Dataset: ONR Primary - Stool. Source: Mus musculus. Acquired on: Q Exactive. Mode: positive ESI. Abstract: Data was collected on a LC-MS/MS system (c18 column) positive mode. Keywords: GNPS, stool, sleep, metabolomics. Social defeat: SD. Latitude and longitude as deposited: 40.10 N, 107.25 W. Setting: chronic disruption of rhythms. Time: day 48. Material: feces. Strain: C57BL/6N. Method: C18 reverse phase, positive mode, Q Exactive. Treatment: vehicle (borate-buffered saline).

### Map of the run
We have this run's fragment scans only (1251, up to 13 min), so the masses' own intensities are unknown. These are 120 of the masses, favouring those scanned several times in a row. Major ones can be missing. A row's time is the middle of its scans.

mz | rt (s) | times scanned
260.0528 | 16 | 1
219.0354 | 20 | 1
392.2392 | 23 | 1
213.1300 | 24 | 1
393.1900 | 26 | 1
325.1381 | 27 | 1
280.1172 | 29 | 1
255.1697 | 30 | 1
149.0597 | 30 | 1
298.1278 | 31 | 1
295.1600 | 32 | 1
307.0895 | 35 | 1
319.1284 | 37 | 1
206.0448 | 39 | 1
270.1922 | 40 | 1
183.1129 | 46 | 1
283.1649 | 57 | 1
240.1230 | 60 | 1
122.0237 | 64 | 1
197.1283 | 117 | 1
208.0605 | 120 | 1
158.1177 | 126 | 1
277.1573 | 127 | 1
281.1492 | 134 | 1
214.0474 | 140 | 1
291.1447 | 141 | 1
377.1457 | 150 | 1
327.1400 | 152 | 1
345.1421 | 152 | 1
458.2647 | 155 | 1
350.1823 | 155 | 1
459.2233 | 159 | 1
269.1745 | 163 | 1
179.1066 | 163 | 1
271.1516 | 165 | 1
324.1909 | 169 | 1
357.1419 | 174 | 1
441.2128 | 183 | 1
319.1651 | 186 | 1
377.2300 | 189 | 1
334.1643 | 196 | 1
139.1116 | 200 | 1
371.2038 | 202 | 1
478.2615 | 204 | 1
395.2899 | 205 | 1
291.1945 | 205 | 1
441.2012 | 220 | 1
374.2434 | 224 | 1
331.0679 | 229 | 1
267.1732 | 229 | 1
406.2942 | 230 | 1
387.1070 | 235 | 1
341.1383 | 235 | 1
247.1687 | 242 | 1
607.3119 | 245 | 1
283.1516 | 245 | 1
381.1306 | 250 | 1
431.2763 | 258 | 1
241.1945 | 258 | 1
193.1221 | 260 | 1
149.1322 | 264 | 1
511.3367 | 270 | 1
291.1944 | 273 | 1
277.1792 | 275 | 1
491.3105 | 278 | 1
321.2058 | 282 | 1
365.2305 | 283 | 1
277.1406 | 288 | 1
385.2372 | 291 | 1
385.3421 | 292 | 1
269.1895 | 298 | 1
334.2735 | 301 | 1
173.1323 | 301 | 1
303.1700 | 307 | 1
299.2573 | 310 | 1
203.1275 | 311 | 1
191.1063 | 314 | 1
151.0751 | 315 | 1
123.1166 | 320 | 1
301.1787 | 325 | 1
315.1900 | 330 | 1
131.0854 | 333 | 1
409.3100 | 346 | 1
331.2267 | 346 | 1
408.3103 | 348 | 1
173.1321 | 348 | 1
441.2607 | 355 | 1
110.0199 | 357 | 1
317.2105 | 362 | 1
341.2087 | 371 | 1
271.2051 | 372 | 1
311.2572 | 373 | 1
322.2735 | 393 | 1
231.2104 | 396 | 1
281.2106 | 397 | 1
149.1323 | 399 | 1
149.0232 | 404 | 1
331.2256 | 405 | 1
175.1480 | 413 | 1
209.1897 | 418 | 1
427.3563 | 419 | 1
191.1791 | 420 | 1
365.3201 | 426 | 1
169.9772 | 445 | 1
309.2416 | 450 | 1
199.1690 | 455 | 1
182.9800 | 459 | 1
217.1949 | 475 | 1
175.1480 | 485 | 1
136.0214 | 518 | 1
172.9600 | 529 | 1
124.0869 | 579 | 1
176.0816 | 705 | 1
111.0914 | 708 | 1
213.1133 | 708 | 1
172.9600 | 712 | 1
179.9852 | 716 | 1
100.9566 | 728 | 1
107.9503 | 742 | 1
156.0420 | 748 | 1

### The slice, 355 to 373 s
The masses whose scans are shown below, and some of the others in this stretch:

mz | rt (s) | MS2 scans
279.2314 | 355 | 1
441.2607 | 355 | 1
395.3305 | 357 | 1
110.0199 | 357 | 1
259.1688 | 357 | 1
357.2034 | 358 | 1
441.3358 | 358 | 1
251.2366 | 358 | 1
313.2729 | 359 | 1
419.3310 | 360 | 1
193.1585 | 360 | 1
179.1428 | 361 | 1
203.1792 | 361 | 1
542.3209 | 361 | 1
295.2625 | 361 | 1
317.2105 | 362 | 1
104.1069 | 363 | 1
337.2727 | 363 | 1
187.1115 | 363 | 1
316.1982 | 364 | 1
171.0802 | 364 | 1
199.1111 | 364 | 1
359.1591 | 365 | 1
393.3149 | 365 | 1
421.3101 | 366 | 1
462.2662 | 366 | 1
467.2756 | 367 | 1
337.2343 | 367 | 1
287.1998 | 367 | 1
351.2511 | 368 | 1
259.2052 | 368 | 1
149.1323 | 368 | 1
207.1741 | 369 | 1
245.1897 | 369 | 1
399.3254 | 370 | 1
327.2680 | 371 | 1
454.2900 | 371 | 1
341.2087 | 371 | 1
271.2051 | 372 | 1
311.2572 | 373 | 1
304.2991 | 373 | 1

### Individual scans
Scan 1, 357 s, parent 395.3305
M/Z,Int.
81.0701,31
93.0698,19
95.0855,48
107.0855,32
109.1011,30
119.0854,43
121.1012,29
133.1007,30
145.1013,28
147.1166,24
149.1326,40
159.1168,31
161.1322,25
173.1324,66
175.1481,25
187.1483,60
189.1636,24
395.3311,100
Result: Ion formula C28H43O+; adduct and structure open.
Peak assignments:
395.3311: C28H43O+ precursor
189.1636: C14H21+
187.1483: C14H19+
175.1481: C13H19+
173.1324: C13H17+
161.1322: C12H17+
159.1168: C12H15+
149.1326: C11H17+
147.1166: C11H15+
145.1013: C11H13+
133.1007: C10H13+
121.1012: C9H13+
119.0854: C9H11+
109.1011: C8H13+
107.0855: C8H11+
95.0855: C7H11+
93.0698: C7H9+
81.0701: C6H9+

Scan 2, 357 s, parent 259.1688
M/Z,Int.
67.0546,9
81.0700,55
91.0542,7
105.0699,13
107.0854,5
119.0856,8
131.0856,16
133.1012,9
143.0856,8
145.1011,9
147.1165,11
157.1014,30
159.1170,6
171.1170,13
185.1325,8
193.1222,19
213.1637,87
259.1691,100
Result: Ion formula C17H23O2+; adduct and structure open.
Candidates for C17H22O2 [M+H]+, with the chance of each:
CC1(C(=O)O)CCCC2(C)c3ccccc3CCC12, p=0.14
not listed, p=0.86
Peak assignments:
259.1691: C17H23O2+ precursor
213.1637: C16H21+ (loss of CH2O2)
193.1222: C12H17O2+ (loss of C5H6)
185.1325: C14H17+ (loss of C3H6O2)
171.1170: C13H15+ (loss of C4H8O2)
159.1170: C12H15+ (loss of C5H8O2)
157.1014: C12H13+ (loss of C5H10O2)
147.1165: C11H15+ (loss of C6H8O2)
145.1011: C11H13+ (loss of C6H10O2)
143.0856: C11H11+ (loss of C6H12O2)
133.1012: C10H13+ (loss of C7H10O2)
131.0856: C10H11+ (loss of C7H12O2)
119.0856: C9H11+ (loss of C8H12O2)
107.0854: C8H11+ (loss of C9H12O2)
105.0699: C8H9+ (loss of C9H14O2)
91.0542: C7H7+ (loss of C10H16O2)
81.0700: C6H9+ (loss of C11H14O2)
67.0546: C5H7+ (loss of C12H16O2)

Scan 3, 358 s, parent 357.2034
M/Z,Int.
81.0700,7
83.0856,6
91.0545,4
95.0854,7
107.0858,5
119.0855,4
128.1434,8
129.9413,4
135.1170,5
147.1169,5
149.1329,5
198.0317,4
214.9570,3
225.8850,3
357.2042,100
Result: Best ion formula, uncertain: C20H30NaO4+.
Peak assignments:
357.2042: C20H30NaO4+ precursor
149.1329: C11H17+
147.1169: C11H15+
135.1170: C10H15+
119.0855: C9H11+
107.0858: C8H11+
95.0854: C7H11+
91.0545: C7H7+
83.0856: C6H11+
81.0700: C6H9+

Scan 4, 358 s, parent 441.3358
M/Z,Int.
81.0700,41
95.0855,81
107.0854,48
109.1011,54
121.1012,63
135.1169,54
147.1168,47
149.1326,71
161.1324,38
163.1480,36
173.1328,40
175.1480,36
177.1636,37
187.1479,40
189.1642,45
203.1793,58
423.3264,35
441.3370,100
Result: Level 3: related to the [M+H-2H2O]+ ion of Obeticholic acid, CCC1C(O)C2C3CCC(C(C)CCC(=O)O)C3(C)CCC2C2(C)CCC(O)CC12, with +C3H4O (+56.0262 Da). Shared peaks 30, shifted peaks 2. Ion formula C29H45O3+. The scaffold is a hypothesis.
Peak assignments:
441.3370: C29H45O3+ precursor
203.1793: C15H23+
189.1642: C14H21+
187.1479: C14H19+
177.1636: C13H21+
175.1480: C13H19+
173.1328: C13H17+
163.1480: C12H19+
161.1324: C12H17+
149.1326: C11H17+
147.1168: C11H15+
135.1169: C10H15+
121.1012: C9H13+
109.1011: C8H13+
107.0854: C8H11+
95.0855: C7H11+
81.0700: C6H9+

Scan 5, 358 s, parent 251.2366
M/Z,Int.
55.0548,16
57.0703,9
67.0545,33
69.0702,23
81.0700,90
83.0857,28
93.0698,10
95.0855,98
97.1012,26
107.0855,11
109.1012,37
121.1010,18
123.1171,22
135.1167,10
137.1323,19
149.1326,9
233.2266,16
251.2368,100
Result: Ion formula C17H31O+; adduct and structure open.
Peak assignments:
251.2368: C17H31O+ precursor
233.2266: C17H29+ (loss of H2O)
149.1326: C11H17+ (loss of C6H14O)
137.1323: C10H17+ (loss of C7H14O)
135.1167: C10H15+ (loss of C7H16O)
123.1171: C9H15+ (loss of C8H16O)
121.1010: C9H13+ (loss of C8H18O)
109.1012: C8H13+ (loss of C9H18O)
107.0855: C8H11+ (loss of C9H20O)
97.1012: C7H13+ (loss of C10H18O)
95.0855: C7H11+ (loss of C10H20O)
93.0698: C7H9+ (loss of C10H22O)
83.0857: C6H11+ (loss of C11H20O)
81.0700: C6H9+ (loss of C11H22O)
69.0702: C5H9+ (loss of C12H22O)
67.0545: C5H7+ (loss of C12H24O)
57.0703: C4H9+ (loss of C13H22O)
55.0548: C4H7+ (loss of C13H24O)

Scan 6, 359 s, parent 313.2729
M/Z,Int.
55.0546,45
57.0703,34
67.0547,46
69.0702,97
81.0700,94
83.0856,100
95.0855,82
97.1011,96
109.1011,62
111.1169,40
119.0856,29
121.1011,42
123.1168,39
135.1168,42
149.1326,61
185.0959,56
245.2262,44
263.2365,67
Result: Ion formula C19H37O3+; adduct and structure open. Likely class: Fatty Acyls.
Peak assignments:
263.2365: C18H31O+
245.2262: C18H29+
149.1326: C11H17+
135.1168: C10H15+
123.1168: C9H15+ (loss of C10H22O3)
121.1011: C9H13+
119.0856: C9H11+
111.1169: C8H15+
109.1011: C8H13+
97.1011: C7H13+
95.0855: C7H11+
83.0856: C6H11+
81.0700: C6H9+
69.0702: C5H9+
67.0547: C5H7+
57.0703: C4H9+
55.0546: C4H7+

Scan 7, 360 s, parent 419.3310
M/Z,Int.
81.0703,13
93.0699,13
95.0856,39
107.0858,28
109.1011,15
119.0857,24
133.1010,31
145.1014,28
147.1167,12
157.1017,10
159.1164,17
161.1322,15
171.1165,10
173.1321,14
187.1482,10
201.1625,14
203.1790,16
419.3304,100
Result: Best ion formula, uncertain: C30H43O+.
Peak assignments:
419.3304: C30H43O+ precursor
203.1790: C15H23+
187.1482: C14H19+
173.1321: C13H17+
171.1165: C13H15+
161.1322: C12H17+
159.1164: C12H15+
157.1017: C12H13+
147.1167: C11H15+
145.1014: C11H13+
133.1010: C10H13+
119.0857: C9H11+
109.1011: C8H13+
107.0858: C8H11+
95.0856: C7H11+
93.0699: C7H9+
81.0703: C6H9+

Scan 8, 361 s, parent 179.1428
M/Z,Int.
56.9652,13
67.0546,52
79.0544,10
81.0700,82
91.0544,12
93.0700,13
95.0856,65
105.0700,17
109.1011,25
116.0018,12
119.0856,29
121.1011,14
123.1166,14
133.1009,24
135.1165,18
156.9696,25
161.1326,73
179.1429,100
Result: Ion formula C12H19O+; adduct and structure open.
Peak assignments:
179.1429: C12H19O+ precursor
161.1326: C12H17+ (loss of H2O)
135.1165: C10H15+ (loss of C2H4O)
133.1009: C10H13+ (loss of C2H6O)
123.1166: C9H15+ (loss of C3H4O)
121.1011: C9H13+ (loss of C3H6O)
119.0856: C9H11+ (loss of C3H8O)
109.1011: C8H13+ (loss of C4H6O)
105.0700: C8H9+ (loss of C4H10O)
95.0856: C7H11+ (loss of C5H8O)
93.0700: C7H9+ (loss of C5H10O)
91.0544: C7H7+ (loss of C5H12O)
81.0700: C6H9+ (loss of C6H10O)
79.0544: C6H7+ (loss of C6H12O)
67.0546: C5H7+ (loss of C7H12O)

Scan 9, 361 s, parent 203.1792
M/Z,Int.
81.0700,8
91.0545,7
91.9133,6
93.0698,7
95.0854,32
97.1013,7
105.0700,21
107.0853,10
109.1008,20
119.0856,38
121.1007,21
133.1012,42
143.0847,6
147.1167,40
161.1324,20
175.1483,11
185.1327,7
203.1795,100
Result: Ion formula C15H23+; adduct and structure open.
Peak assignments:
203.1795: C15H23+ precursor
175.1483: C13H19+ (loss of C2H4)
161.1324: C12H17+ (loss of C3H6)
147.1167: C11H15+ (loss of C4H8)
133.1012: C10H13+ (loss of C5H10)
121.1007: C9H13+ (loss of C6H10)
119.0856: C9H11+ (loss of C6H12)
109.1008: C8H13+ (loss of C7H10)
107.0853: C8H11+ (loss of C7H12)
105.0700: C8H9+ (loss of C7H14)
97.1013: C7H13+ (loss of C8H10)
95.0854: C7H11+ (loss of C8H12)
93.0698: C7H9+ (loss of C8H14)
91.0545: C7H7+ (loss of C8H16)
81.0700: C6H9+ (loss of C9H14)

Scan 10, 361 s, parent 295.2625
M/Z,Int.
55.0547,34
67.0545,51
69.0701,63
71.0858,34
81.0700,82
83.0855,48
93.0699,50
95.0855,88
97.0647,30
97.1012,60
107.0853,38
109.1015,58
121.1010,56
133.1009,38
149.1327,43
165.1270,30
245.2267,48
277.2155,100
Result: Ion formula C19H35O2+; adduct and structure open. Likely class: Fatty Acyls.
Peak assignments:
245.2267: C18H29+
165.1270: C11H17O+ (loss of C8H18O)
149.1327: C11H17+ (loss of C8H18O2)
133.1009: C10H13+
121.1010: C9H13+ (loss of C10H22O2)
109.1015: C8H13+ (loss of C11H22O2)
107.0853: C8H11+ (loss of C11H24O2)
97.1012: C7H13+ (loss of C12H22O2)
97.0647: C6H9O+ (loss of C13H26O)
95.0855: C7H11+
93.0699: C7H9+
83.0855: C6H11+
81.0700: C6H9+
71.0858: C5H11+
69.0701: C5H9+
67.0545: C5H7+
55.0547: C4H7+

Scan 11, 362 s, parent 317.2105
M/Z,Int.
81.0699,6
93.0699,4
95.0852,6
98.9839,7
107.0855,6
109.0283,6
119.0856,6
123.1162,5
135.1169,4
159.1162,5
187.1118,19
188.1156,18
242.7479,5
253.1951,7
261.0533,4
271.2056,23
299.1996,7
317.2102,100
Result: Ion C20H29O3+, likely [M+H]+ of C20H28O3; structure open.
Candidates for C20H28O3 [M+H]+, with the chance of each:
Rosenonolactone, C=CC1(C)CCC2(C)C(C1)C(=O)CC1C3(C)CCCC12OC3=O, p=0.13
C=C1CCC2C(C)(C(=O)O)CCCC2(C)C1CCc1ccoc1, p=0.10
C=C1C(=O)C23CCC4C(C)(C(=O)O)CCCC4(C)C2CCC1C3, p=0.09
C=CC1(C)CC2CCC3C(C)(C(=O)O)CCCC3(C)C2=CC1=O, p=0.07
12-hydroxy-kaura-9(11),16-dien-18-oic acid, C=C1CC23CCC4C(C)(C(=O)O)CCCC4(C)C2=CC(O)C1C3, p=0.06
not listed, p=0.55
Peak assignments:
317.2102: C20H29O3+ precursor
299.1996: C20H27O2+ (loss of H2O)
271.2056: C19H27O+ (loss of CH2O2)
253.1951: C19H25+ (loss of CH2O2 + H2O)
187.1118: C13H15O+ (loss of C7H14O2)
159.1162: C12H15+ (loss of C8H14O3)
135.1169: C10H15+ (loss of C10H14O3)
123.1162: C9H15+ (loss of C11H14O3)
119.0856: C9H11+ (loss of C11H18O3)
109.0283: C6H5O2+
107.0855: C8H11+
95.0852: C7H11+
93.0699: C7H9+
81.0699: C6H9+

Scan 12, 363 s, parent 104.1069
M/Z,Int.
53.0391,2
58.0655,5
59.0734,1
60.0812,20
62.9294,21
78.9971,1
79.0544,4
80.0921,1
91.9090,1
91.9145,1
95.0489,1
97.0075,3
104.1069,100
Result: Ion formula C5H14NO+; adduct and structure open. May be an in-source fragment.

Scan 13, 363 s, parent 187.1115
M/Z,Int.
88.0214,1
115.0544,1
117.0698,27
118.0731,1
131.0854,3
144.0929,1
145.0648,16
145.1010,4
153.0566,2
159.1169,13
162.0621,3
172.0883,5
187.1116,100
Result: Ion formula C13H15O+; adduct and structure open.
Peak assignments:
187.1116: C13H15O+ precursor
172.0883: C12H12O+•
159.1169: C12H15+ (loss of CO)
145.1010: C11H13+ (loss of C2H2O)
145.0648: C10H9O+ (loss of C3H6)
131.0854: C10H11+ (loss of C3H4O)
117.0698: C9H9+ (loss of C4H6O)

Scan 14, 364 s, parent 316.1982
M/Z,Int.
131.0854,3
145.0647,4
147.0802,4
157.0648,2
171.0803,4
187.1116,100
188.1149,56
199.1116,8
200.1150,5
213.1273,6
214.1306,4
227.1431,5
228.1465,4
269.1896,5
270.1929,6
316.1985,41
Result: Tentatively CC(C)c1ccc2c(c1)C(=O)CC1C(C)(C(=O)O)CCCC21C (C20H26O3, [M+H]+). The selected precursor is its M+1 isotope peak.

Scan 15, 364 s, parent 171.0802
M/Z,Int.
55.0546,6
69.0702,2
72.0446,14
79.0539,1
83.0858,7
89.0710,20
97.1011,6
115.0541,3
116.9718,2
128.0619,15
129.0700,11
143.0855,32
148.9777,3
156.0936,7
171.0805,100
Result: Ion formula C12H11O+; adduct and structure open.
Peak assignments:
171.0805: C12H11O+ precursor
143.0855: C11H11+ (loss of CO)
129.0700: C10H9+ (loss of C2H2O)
128.0619: C10H8+•
115.0541: C9H7+ (loss of C3H4O)
55.0546: C4H7+ (loss of C8H4O)

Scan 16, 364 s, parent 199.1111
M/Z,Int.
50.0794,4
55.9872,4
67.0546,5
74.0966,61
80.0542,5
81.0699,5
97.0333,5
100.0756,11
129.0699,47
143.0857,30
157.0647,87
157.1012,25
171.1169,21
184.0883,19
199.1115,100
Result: Ion formula C14H15O+; adduct and structure open.
Peak assignments:
199.1115: C14H15O+ precursor
184.0883: C13H12O+•
171.1169: C13H15+ (loss of CO)
157.1012: C12H13+ (loss of C2H2O)
157.0647: C11H9O+ (loss of C3H6)
143.0857: C11H11+ (loss of C3H4O)
129.0699: C10H9+ (loss of C4H6O)
81.0699: C6H9+ (loss of C8H6O)
67.0546: C5H7+ (loss of C9H8O)

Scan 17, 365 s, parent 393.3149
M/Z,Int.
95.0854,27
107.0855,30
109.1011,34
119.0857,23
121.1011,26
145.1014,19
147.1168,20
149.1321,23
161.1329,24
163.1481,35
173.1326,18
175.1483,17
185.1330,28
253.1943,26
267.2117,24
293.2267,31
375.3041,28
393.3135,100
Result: Ion formula C28H41O+; adduct and structure open.
Peak assignments:
393.3135: C28H41O+ precursor
375.3041: C28H39+ (loss of H2O)
293.2267: C22H29+ (loss of C6H12O)
267.2117: C20H27+ (loss of C8H14O)
253.1943: C19H25+ (loss of C9H16O)
185.1330: C14H17+
175.1483: C13H19+
173.1326: C13H17+
163.1481: C12H19+
161.1329: C12H17+
149.1321: C11H17+
147.1168: C11H15+
145.1014: C11H13+
121.1011: C9H13+
119.0857: C9H11+
109.1011: C8H13+
107.0855: C8H11+
95.0854: C7H11+

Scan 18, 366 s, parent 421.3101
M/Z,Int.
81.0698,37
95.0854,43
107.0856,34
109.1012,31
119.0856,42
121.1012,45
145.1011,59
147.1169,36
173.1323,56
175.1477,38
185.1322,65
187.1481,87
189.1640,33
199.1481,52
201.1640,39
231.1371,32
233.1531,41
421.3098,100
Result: Ion formula C29H41O2+; adduct and structure open.
Peak assignments:
421.3098: C29H41O2+ precursor
233.1531: C15H21O2+ (loss of C14H20)
231.1371: C15H19O2+ (loss of C14H22)
201.1640: C15H21+
199.1481: C15H19+
189.1640: C14H21+
187.1481: C14H19+
185.1322: C14H17+
175.1477: C13H19+
173.1323: C13H17+
147.1169: C11H15+
145.1011: C11H13+
121.1012: C9H13+
119.0856: C9H11+
109.1012: C8H13+
107.0856: C8H11+
95.0854: C7H11+
81.0698: C6H9+

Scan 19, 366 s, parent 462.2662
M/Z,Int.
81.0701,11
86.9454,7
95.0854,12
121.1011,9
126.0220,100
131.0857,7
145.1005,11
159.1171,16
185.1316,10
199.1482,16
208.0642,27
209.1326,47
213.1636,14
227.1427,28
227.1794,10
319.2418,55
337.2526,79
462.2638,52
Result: Tentative formulas, best first: C26H40NO4S+, score 0.85. If C26H40NO4S+: assigned ions: 337.2526 C24H33O+, 319.2418 C24H31+, 227.1794 C17H23+, 227.1427 C16H19O+, 213.1636 C16H21+, 209.1326 C16H17+, 208.0642 C7H14NO4S+, 199.1482 C15H19+, 185.1316 C14H17+, 159.1171 C12H15+, 145.1005 C11H13+, 131.0857 C10H11+, 126.0220 C2H8NO3S+, 121.1011 C9H13+, 95.0854 C7H11+, 81.0701 C6H9+. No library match.

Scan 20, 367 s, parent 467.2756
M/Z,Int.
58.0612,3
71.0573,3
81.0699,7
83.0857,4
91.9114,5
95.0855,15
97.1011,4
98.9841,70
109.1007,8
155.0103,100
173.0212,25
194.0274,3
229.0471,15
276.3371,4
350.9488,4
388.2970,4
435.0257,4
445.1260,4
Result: Ion C22H44O8P+, likely [M+H]+ of C22H43O8P; structure open. Likely class: Glycerophospholipids.
Peak assignments:
229.0471: C6H14O7P+
173.0212: C3H10O6P+
155.0103: C3H8O5P+
109.1007: C8H13+
98.9841: H4O4P+
95.0855: C7H11+
83.0857: C6H11+
81.0699: C6H9+

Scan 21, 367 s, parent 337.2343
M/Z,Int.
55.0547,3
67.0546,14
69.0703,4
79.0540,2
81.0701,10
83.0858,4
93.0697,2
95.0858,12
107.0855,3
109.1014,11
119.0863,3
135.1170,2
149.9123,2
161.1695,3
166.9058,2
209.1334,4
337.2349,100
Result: Best ion formula, uncertain: C18H34NaO4+. The call may need more than this one scan.
Peak assignments:
337.2349: C18H34NaO4+ precursor
135.1170: C10H15+
119.0863: C9H11+
109.1014: C8H13+
107.0855: C8H11+
95.0858: C7H11+
93.0697: C7H9+
83.0858: C6H11+
81.0701: C6H9+
79.0540: C6H7+
69.0703: C5H9+
67.0546: C5H7+
55.0547: C4H7+

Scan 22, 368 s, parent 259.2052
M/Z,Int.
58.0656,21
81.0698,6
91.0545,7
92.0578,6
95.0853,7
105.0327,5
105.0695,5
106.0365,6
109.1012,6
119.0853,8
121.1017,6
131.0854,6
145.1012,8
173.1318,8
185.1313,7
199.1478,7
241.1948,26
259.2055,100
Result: Ion formula C18H27O+; adduct and structure open.
Peak assignments:
259.2055: C18H27O+ precursor
241.1948: C18H25+ (loss of H2O)
199.1478: C15H19+ (loss of C3H8O)
173.1318: C13H17+ (loss of C5H10O)
145.1012: C11H13+ (loss of C7H14O)
131.0854: C10H11+ (loss of C8H16O)
121.1017: C9H13+ (loss of C9H14O)
119.0853: C9H11+ (loss of C9H16O)
109.1012: C8H13+ (loss of C10H14O)
105.0695: C8H9+ (loss of C10H18O)
105.0327: C7H5O+ (loss of C11H22)
95.0853: C7H11+ (loss of C11H16O)
91.0545: C7H7+ (loss of C11H20O)
81.0698: C6H9+ (loss of C12H18O)

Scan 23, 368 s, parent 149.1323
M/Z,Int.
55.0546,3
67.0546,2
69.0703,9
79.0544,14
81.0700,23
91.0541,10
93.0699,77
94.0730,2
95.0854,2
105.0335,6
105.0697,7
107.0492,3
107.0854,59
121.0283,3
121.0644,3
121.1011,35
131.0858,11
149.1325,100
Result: Ion formula C11H17+; adduct and structure open.
Peak assignments:
149.1325: C11H17+ precursor
121.1011: C9H13+ (loss of C2H4)
107.0854: C8H11+ (loss of C3H6)
105.0697: C8H9+ (loss of C3H8)
93.0699: C7H9+ (loss of C4H8)
91.0541: C7H7+ (loss of C4H10)
81.0700: C6H9+ (loss of C5H8)
79.0544: C6H7+ (loss of C5H10)
69.0703: C5H9+ (loss of C6H8)
55.0546: C4H7+ (loss of C7H10)

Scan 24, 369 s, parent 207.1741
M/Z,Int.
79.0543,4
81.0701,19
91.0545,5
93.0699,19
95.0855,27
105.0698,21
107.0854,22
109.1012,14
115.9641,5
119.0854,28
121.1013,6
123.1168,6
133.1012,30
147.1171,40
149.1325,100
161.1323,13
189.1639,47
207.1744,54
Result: Ion formula C14H23O+; adduct and structure open.
Candidates for C14H22O [M+H]+, with the chance of each:
alpha-Irone, CC(=O)C=CC1C(C)=CCC(C)C1(C)C, p=0.10
not listed, p=0.90
Peak assignments:
207.1744: C14H23O+ precursor
189.1639: C14H21+ (loss of H2O)
161.1323: C12H17+ (loss of C2H6O)
149.1325: C11H17+ (loss of C3H6O)
147.1171: C11H15+ (loss of C3H8O)
133.1012: C10H13+ (loss of C4H10O)
123.1168: C9H15+ (loss of C5H8O)
121.1013: C9H13+ (loss of C5H10O)
119.0854: C9H11+ (loss of C5H12O)
109.1012: C8H13+ (loss of C6H10O)
107.0854: C8H11+ (loss of C6H12O)
105.0698: C8H9+ (loss of C6H14O)
95.0855: C7H11+ (loss of C7H12O)
93.0699: C7H9+ (loss of C7H14O)
91.0545: C7H7+ (loss of C7H16O)
81.0701: C6H9+ (loss of C8H14O)
79.0543: C6H7+ (loss of C8H16O)

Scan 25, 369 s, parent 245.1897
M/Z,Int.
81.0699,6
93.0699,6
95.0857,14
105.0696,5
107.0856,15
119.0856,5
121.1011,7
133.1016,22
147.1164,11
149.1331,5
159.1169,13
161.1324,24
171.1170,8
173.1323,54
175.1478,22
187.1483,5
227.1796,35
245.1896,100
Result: Ion formula C17H25O+; adduct and structure open.
Candidates for C17H26O2 [M+H-H2O]+, with the chance of each:
CC1C(=O)CCC2(C)C3=CCCC(O)C3(C)CCC12, p=0.13
not listed, p=0.87
Peak assignments:
245.1896: C17H25O+ precursor
227.1796: C17H23+ (loss of H2O)
187.1483: C14H19+ (loss of C3H6O)
175.1478: C13H19+ (loss of C4H6O)
173.1323: C13H17+ (loss of C4H8O)
171.1170: C13H15+ (loss of C4H10O)
161.1324: C12H17+ (loss of C5H8O)
159.1169: C12H15+ (loss of C5H10O)
149.1331: C11H17+ (loss of C6H8O)
147.1164: C11H15+ (loss of C6H10O)
133.1016: C10H13+ (loss of C7H12O)
121.1011: C9H13+ (loss of C8H12O)
119.0856: C9H11+ (loss of C8H14O)
107.0856: C8H11+ (loss of C9H14O)
105.0696: C8H9+ (loss of C9H16O)
95.0857: C7H11+ (loss of C10H14O)
93.0699: C7H9+ (loss of C10H16O)
81.0699: C6H9+ (loss of C11H16O)

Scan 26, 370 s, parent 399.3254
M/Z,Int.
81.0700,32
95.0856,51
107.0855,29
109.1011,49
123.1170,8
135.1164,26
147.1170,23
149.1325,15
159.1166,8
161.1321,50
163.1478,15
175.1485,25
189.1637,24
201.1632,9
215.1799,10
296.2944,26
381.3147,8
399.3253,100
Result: Ion formula C27H43O2+; adduct and structure open. Likely class: Steroids and steroid derivatives.
Peak assignments:
399.3253: C27H43O2+ precursor
381.3147: C27H41O+ (loss of H2O)
215.1799: C16H23+ (loss of C11H20O2)
201.1632: C15H21+ (loss of C12H22O2)
189.1637: C14H21+
175.1485: C13H19+
163.1478: C12H19+
161.1321: C12H17+
159.1166: C12H15+
149.1325: C11H17+
147.1170: C11H15+
135.1164: C10H15+
123.1170: C9H15+
109.1011: C8H13+
107.0855: C8H11+
95.0856: C7H11+
81.0700: C6H9+

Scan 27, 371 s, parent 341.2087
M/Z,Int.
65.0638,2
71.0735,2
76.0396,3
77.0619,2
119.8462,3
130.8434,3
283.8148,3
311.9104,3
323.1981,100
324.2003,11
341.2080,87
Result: Ion C20H30NaO3+, likely [M+Na]+ of C20H30O3; structure open. Likely class: Prenol lipids.
Candidates for C20H30O3 [M+Na]+, with the chance of each:
(Ent-7alpha)-7-Hydroxy-8(14),15-pimaradien-19-oic acid, C=CC1(C)C=C2C(O)CC3C(C)(C(=O)O)CCCC3(C)C2CC1, p=0.44
abieta-8,11,13-triene-7,15,18-triol, CC(C)(O)c1ccc2c(c1)C(O)CC1C(C)(CO)CCCC21C, p=0.04
not listed, p=0.52
Peak assignments:
341.2080: C20H30NaO3+ precursor
323.1981: C20H28NaO2+ (loss of H2O)

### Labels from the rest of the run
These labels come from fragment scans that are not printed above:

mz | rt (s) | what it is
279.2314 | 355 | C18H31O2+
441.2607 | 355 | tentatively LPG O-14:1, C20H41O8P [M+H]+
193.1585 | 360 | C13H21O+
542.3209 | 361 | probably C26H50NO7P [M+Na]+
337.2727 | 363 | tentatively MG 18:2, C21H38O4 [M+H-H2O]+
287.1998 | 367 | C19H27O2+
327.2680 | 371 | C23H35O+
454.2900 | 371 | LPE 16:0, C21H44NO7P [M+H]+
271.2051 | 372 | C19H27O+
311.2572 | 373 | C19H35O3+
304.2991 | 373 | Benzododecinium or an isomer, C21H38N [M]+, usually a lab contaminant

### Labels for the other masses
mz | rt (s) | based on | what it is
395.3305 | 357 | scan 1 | C28H43O+
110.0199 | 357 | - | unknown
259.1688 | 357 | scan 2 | C17H23O2+
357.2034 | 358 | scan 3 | tentatively C20H30NaO4+
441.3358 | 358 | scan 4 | C29H45O3+
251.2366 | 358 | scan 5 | C17H31O+
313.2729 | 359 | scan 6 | C19H37O3+
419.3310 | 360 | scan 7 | tentatively C30H43O+
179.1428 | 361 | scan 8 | C12H19O+
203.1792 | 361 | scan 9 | C15H23+
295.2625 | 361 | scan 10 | C19H35O2+
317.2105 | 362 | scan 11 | probably C20H28O3 [M+H]+
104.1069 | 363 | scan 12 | probably C5H14NO+
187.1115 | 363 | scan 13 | C13H15O+
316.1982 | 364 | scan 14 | perhaps an isotope peak of C20H27O3+
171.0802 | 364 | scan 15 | C12H11O+
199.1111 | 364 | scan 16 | C14H15O+
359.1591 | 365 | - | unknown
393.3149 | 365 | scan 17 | C28H41O+
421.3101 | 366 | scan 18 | C29H41O2+
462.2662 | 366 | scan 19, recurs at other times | unknown (perhaps background, or a peak's tail)
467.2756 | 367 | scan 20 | probably C22H43O8P [M+H]+
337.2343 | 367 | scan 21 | tentatively C18H34NaO4+
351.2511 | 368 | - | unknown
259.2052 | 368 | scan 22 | C18H27O+
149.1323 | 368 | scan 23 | C11H17+
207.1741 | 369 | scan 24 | C14H23O+
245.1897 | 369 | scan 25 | C17H25O+
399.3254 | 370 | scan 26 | C27H43O2+
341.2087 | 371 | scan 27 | probably C20H30O3 [M+Na]+